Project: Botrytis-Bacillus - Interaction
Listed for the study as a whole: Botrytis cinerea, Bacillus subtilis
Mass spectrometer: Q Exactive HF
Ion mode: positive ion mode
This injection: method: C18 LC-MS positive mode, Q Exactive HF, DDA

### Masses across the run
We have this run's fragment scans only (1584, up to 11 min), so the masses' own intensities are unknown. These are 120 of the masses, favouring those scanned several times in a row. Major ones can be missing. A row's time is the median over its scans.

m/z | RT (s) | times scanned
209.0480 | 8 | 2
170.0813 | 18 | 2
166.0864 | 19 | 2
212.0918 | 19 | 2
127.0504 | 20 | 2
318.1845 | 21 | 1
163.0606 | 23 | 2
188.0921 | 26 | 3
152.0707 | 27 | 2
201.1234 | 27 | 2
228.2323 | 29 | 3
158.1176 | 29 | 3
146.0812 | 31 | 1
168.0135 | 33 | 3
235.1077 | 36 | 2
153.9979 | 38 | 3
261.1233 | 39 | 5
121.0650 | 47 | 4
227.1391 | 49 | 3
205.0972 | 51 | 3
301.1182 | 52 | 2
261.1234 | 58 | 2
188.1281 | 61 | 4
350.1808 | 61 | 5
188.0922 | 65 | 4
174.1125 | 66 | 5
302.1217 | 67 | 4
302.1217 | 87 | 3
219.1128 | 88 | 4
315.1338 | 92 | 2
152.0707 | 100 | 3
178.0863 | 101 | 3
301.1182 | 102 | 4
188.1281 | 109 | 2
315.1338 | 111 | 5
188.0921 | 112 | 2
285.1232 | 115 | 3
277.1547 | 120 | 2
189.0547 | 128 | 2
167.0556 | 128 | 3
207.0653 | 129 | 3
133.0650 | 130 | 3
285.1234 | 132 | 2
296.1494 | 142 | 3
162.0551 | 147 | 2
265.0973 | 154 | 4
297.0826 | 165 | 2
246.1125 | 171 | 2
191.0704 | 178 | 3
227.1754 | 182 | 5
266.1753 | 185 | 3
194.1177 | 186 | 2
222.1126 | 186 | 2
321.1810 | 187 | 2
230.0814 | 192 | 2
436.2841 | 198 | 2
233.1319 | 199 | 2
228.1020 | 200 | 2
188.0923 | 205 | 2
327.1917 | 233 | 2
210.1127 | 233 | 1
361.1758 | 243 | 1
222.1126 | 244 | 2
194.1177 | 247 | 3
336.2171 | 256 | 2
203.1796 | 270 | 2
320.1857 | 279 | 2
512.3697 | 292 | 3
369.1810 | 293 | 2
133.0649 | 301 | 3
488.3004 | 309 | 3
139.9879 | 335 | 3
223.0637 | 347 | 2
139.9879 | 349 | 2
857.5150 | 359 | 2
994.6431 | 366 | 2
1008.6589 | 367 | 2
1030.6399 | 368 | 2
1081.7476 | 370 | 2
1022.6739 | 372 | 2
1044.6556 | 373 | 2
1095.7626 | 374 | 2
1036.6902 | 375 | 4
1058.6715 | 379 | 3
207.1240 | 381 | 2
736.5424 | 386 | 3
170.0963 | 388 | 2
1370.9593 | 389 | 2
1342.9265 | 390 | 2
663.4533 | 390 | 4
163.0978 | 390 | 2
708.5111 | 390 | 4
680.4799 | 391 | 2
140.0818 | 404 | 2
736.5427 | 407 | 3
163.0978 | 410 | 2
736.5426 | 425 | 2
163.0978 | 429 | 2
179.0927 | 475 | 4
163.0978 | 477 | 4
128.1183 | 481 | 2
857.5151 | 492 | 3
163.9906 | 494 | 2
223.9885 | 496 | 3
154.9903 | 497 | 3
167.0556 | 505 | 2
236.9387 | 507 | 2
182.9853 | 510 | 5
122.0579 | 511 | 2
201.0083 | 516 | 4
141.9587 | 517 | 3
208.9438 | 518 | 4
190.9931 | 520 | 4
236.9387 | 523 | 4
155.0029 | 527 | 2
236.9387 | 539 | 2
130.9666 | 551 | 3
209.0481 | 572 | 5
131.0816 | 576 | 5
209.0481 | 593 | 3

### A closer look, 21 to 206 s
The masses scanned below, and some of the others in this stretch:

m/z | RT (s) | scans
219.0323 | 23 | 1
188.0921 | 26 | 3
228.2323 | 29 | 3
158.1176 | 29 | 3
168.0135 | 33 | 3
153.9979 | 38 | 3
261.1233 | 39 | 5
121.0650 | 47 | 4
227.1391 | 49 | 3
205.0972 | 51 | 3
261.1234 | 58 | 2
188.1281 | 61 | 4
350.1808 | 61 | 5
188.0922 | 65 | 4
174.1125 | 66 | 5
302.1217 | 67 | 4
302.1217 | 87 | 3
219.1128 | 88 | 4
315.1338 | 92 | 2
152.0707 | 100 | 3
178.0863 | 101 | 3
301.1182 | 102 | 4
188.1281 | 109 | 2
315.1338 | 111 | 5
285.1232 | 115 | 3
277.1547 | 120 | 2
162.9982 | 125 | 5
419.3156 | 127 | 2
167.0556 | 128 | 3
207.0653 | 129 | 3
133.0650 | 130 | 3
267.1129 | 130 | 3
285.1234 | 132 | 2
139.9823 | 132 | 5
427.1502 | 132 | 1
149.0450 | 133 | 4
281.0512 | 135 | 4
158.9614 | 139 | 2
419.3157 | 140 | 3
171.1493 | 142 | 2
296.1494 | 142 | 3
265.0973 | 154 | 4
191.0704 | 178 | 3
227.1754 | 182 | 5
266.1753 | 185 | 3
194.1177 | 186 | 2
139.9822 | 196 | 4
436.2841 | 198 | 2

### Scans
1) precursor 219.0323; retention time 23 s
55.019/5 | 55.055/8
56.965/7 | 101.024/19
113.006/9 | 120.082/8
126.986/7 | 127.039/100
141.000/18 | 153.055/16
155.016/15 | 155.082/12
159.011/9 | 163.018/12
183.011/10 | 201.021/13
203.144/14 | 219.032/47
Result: Tentative composition C8H11O5S+. (p = 0.82).
Fragment ions: 55.019: C3H3O+ (loss of C5H8O4S); 55.055: C4H7+ (loss of C4H4O5S); 101.024: C4H5O3+ (loss of C4H6O2S); 113.006: C5H5OS+ (loss of C3H6O4); 126.986: C5H3O2S+ (loss of C3H8O3); 127.039: C6H7O3+ (loss of C2H4O2S); 141.000: C6H5O2S+ (loss of C2H6O3); 153.055: C8H9O3+ (loss of H2O2S); 155.016: C7H7O2S+ (loss of CH2O2 + H2O); 159.011: C6H7O3S+ (loss of C2H4O2); 183.011: C8H7O3S+ (loss of 2 H2O); 201.021: C8H9O4S+ (loss of H2O); 219.032: precursor

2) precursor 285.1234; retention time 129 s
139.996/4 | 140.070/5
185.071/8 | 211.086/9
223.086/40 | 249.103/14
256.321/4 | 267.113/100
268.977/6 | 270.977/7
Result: Tentatively Fusarindole D, O=C(CCC(O)CO)c1nccc2c1[nH]c1ccccc12 or a related isomer (C16H16N2O3, [M+H]+). (p = 0.51).
Possible structures for C16H16N2O3 [M+H]+ (probability): Fusarindole D, O=C(CCC(O)CO)c1nccc2c1[nH]c1ccccc12: 0.31; Fusarindole E, O=C(c1nccc2c1[nH]c1ccccc12)C(O)CCCO: 0.08; CC(O)C(O)CC(=O)c1nccc2c1[nH]c1ccccc12 (in silico): 0.03; other: 0.58
Fragment ions: 185.071: C11H9N2O+ (loss of C5H8O2); 223.086: C14H11N2O+ (loss of C2H6O2); 249.103: C16H13N2O+ (loss of 2 H2O); 267.113: C16H15N2O2+ (loss of H2O)

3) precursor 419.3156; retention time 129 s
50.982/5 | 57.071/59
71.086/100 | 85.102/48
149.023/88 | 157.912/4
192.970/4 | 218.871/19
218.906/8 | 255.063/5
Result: Likely formula C26H42O4 ([M+H]+, ion C26H43O4+). (p = 0.96).
Fragment ions: 57.071: C4H9+; 71.086: C5H11+; 85.102: C6H13+; 149.023: C8H5O3+

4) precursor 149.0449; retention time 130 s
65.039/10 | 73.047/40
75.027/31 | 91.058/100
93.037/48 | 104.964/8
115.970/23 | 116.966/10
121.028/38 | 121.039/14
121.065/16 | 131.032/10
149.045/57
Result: No formula scored well. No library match.

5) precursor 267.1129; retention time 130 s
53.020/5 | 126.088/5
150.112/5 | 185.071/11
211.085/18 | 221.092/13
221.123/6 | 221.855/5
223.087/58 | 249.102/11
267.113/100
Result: Elutes with scan 2, and together they fit one molecule, C16H16N2O3, as [M+H]+ there and [M+H-H2O]+ here. The ion is then C16H15N2O2+.
Possible structures for C16H14N2O2 [M+H]+ (probability): CC(=O)CCC(=O)c1nccc2c1[nH]c1ccccc12 (in silico): 0.05; O=CCCCC(=O)c1nccc2c1[nH]c1ccccc12 (in silico): 0.05; other: 0.90
Fragment ions: 185.071: C11H9N2O+ (loss of C5H6O); 223.087: C14H11N2O+ (loss of C2H4O); 267.113: precursor

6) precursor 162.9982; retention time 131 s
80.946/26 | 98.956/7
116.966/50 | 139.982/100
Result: Likely inorganic or metal-containing ion. (p = 0.80)

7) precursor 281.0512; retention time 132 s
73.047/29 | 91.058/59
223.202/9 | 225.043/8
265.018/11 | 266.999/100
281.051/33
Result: Likely siloxane background ion. (p = 0.95)

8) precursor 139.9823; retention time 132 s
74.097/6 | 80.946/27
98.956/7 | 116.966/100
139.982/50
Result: Likely inorganic or metal-containing ion. (p = 0.80)

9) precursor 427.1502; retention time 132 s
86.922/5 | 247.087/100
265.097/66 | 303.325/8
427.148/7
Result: The ion is C22H23N2O7+. (p = 0.92).
Fragment ions: 247.087: C16H11N2O+ (loss of C6H12O6); 265.097: C16H13N2O2+ (loss of C6H10O5); 427.148: precursor

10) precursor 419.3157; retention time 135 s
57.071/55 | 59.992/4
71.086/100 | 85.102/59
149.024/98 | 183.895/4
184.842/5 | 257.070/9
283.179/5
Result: Likely formula C26H42O4 ([M+H]+, ion C26H43O4+). (p = 0.97).
Fragment ions: 57.071: C4H9+; 71.086: C5H11+; 85.102: C6H13+; 149.024: C8H5O3+

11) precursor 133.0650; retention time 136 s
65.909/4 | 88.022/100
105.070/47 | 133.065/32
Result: The ion is C9H9O+. A better scan would help confirm this. Some main peaks are unassigned, so the spectrum may be mixed.

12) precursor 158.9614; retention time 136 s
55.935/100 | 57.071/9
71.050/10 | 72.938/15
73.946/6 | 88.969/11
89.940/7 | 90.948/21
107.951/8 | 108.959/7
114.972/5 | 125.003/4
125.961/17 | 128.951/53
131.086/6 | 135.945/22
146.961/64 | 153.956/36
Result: Likely salt cluster ion. (p = 0.80)

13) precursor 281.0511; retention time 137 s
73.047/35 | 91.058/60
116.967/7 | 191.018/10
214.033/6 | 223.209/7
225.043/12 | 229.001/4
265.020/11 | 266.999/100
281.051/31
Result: Likely siloxane background ion. (p = 0.95)

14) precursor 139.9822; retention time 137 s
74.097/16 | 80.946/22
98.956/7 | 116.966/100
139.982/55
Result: Likely inorganic or metal-containing ion. (p = 0.80)

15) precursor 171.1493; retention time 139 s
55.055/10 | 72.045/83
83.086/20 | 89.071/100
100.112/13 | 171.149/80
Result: Likely formula C9H18N2O ([M+H]+, ion C9H19N2O+). (p = 0.90).
Possible structures for C9H18N2O [M+H]+ (probability): 3-Cyclohexyl-1,1-dimethylurea, CN(C)C(=O)NC1CCCCC1: 0.28; other: 0.72
Fragment ions: 55.055: C4H7+ (loss of C5H12N2O); 72.045: C3H6NO+ (loss of C6H13N); 83.086: C6H11+ (loss of C3H8N2O); 89.071: C3H9N2O+ (loss of C6H10); 100.112: C6H14N+ (loss of C3H5NO); 171.149: precursor

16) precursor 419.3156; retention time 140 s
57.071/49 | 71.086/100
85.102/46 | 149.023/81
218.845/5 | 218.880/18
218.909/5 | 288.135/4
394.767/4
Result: Likely formula C26H42O4 ([M+H]+, ion C26H43O4+). (p = 0.96).
Fragment ions: 57.071: C4H9+; 71.086: C5H11+; 85.102: C6H13+; 149.023: C8H5O3+

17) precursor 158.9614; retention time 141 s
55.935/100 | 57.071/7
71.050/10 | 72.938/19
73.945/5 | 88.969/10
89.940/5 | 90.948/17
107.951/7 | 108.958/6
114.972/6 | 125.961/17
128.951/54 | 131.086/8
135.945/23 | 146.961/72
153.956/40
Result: Likely salt cluster ion. (p = 0.80)

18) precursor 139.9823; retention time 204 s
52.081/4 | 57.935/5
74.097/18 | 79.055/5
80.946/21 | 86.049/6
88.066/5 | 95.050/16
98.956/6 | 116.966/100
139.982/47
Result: Likely inorganic or metal-containing ion. A better scan would help confirm this. (p = 0.78)

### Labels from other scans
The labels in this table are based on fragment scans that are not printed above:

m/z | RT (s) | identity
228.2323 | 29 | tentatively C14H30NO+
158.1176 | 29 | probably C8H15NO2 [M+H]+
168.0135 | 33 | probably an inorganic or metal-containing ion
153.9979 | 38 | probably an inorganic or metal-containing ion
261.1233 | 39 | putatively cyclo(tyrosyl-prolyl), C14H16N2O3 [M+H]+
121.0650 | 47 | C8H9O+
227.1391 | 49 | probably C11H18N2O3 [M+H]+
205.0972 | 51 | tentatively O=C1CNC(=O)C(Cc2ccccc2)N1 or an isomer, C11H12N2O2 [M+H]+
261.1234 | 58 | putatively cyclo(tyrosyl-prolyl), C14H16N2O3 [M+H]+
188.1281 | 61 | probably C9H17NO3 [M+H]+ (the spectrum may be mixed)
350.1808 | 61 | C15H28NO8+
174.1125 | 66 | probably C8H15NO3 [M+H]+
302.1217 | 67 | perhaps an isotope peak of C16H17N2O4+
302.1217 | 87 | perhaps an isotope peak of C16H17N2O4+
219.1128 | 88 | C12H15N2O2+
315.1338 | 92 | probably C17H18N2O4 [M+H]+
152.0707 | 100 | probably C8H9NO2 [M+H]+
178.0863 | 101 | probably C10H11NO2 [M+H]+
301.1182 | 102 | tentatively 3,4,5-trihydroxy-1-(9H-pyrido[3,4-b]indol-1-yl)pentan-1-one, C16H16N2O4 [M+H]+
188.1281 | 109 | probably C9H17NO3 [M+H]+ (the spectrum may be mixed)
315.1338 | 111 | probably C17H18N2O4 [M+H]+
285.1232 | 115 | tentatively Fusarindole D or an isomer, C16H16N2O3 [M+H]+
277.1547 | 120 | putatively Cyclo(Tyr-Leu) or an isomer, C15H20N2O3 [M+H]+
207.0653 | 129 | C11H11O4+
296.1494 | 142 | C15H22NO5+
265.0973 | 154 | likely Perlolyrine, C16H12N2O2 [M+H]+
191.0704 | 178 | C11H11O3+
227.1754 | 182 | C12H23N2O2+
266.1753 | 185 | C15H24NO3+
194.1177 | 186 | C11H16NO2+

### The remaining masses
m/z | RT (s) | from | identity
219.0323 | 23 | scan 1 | tentatively C8H11O5S+
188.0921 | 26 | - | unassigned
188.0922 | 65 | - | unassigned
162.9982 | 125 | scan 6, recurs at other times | probably an inorganic or metal-containing ion (perhaps background, or a peak's tail)
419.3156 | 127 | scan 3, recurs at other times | probably C26H42O4 [M+H]+ (perhaps background, or a peak's tail)
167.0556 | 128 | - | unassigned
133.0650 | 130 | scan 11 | probably C9H9O+ (the spectrum may be mixed)
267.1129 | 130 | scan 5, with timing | probably [M+H-H2O]+ of the molecule that gives 285.1234 (tentatively Fusarindole D or an isomer)
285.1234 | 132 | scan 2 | tentatively Fusarindole D or an isomer, C16H16N2O3 [M+H]+
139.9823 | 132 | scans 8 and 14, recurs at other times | probably an inorganic or metal-containing ion (perhaps background, or a peak's tail)
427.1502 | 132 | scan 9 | C22H23N2O7+
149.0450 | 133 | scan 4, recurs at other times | unassigned (perhaps background, or a peak's tail)
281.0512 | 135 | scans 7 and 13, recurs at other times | probably a siloxane background ion (perhaps background, or a peak's tail)
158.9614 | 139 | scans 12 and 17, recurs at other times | probably a salt cluster ion (perhaps background, or a peak's tail)
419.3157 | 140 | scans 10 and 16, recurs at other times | probably C26H42O4 [M+H]+ (perhaps background, or a peak's tail)
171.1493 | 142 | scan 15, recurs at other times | probably C9H18N2O [M+H]+ (perhaps background, or a peak's tail)
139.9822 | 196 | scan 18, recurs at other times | probably an inorganic or metal-containing ion (perhaps background, or a peak's tail)
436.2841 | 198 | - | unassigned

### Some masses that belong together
- At 132 s, 2 masses probably come from one molecule, tentatively Fusarindole D or an isomer (C16H16N2O3): 285.1234 [M+H]+ and 267.1129 [M+H-H2O]+.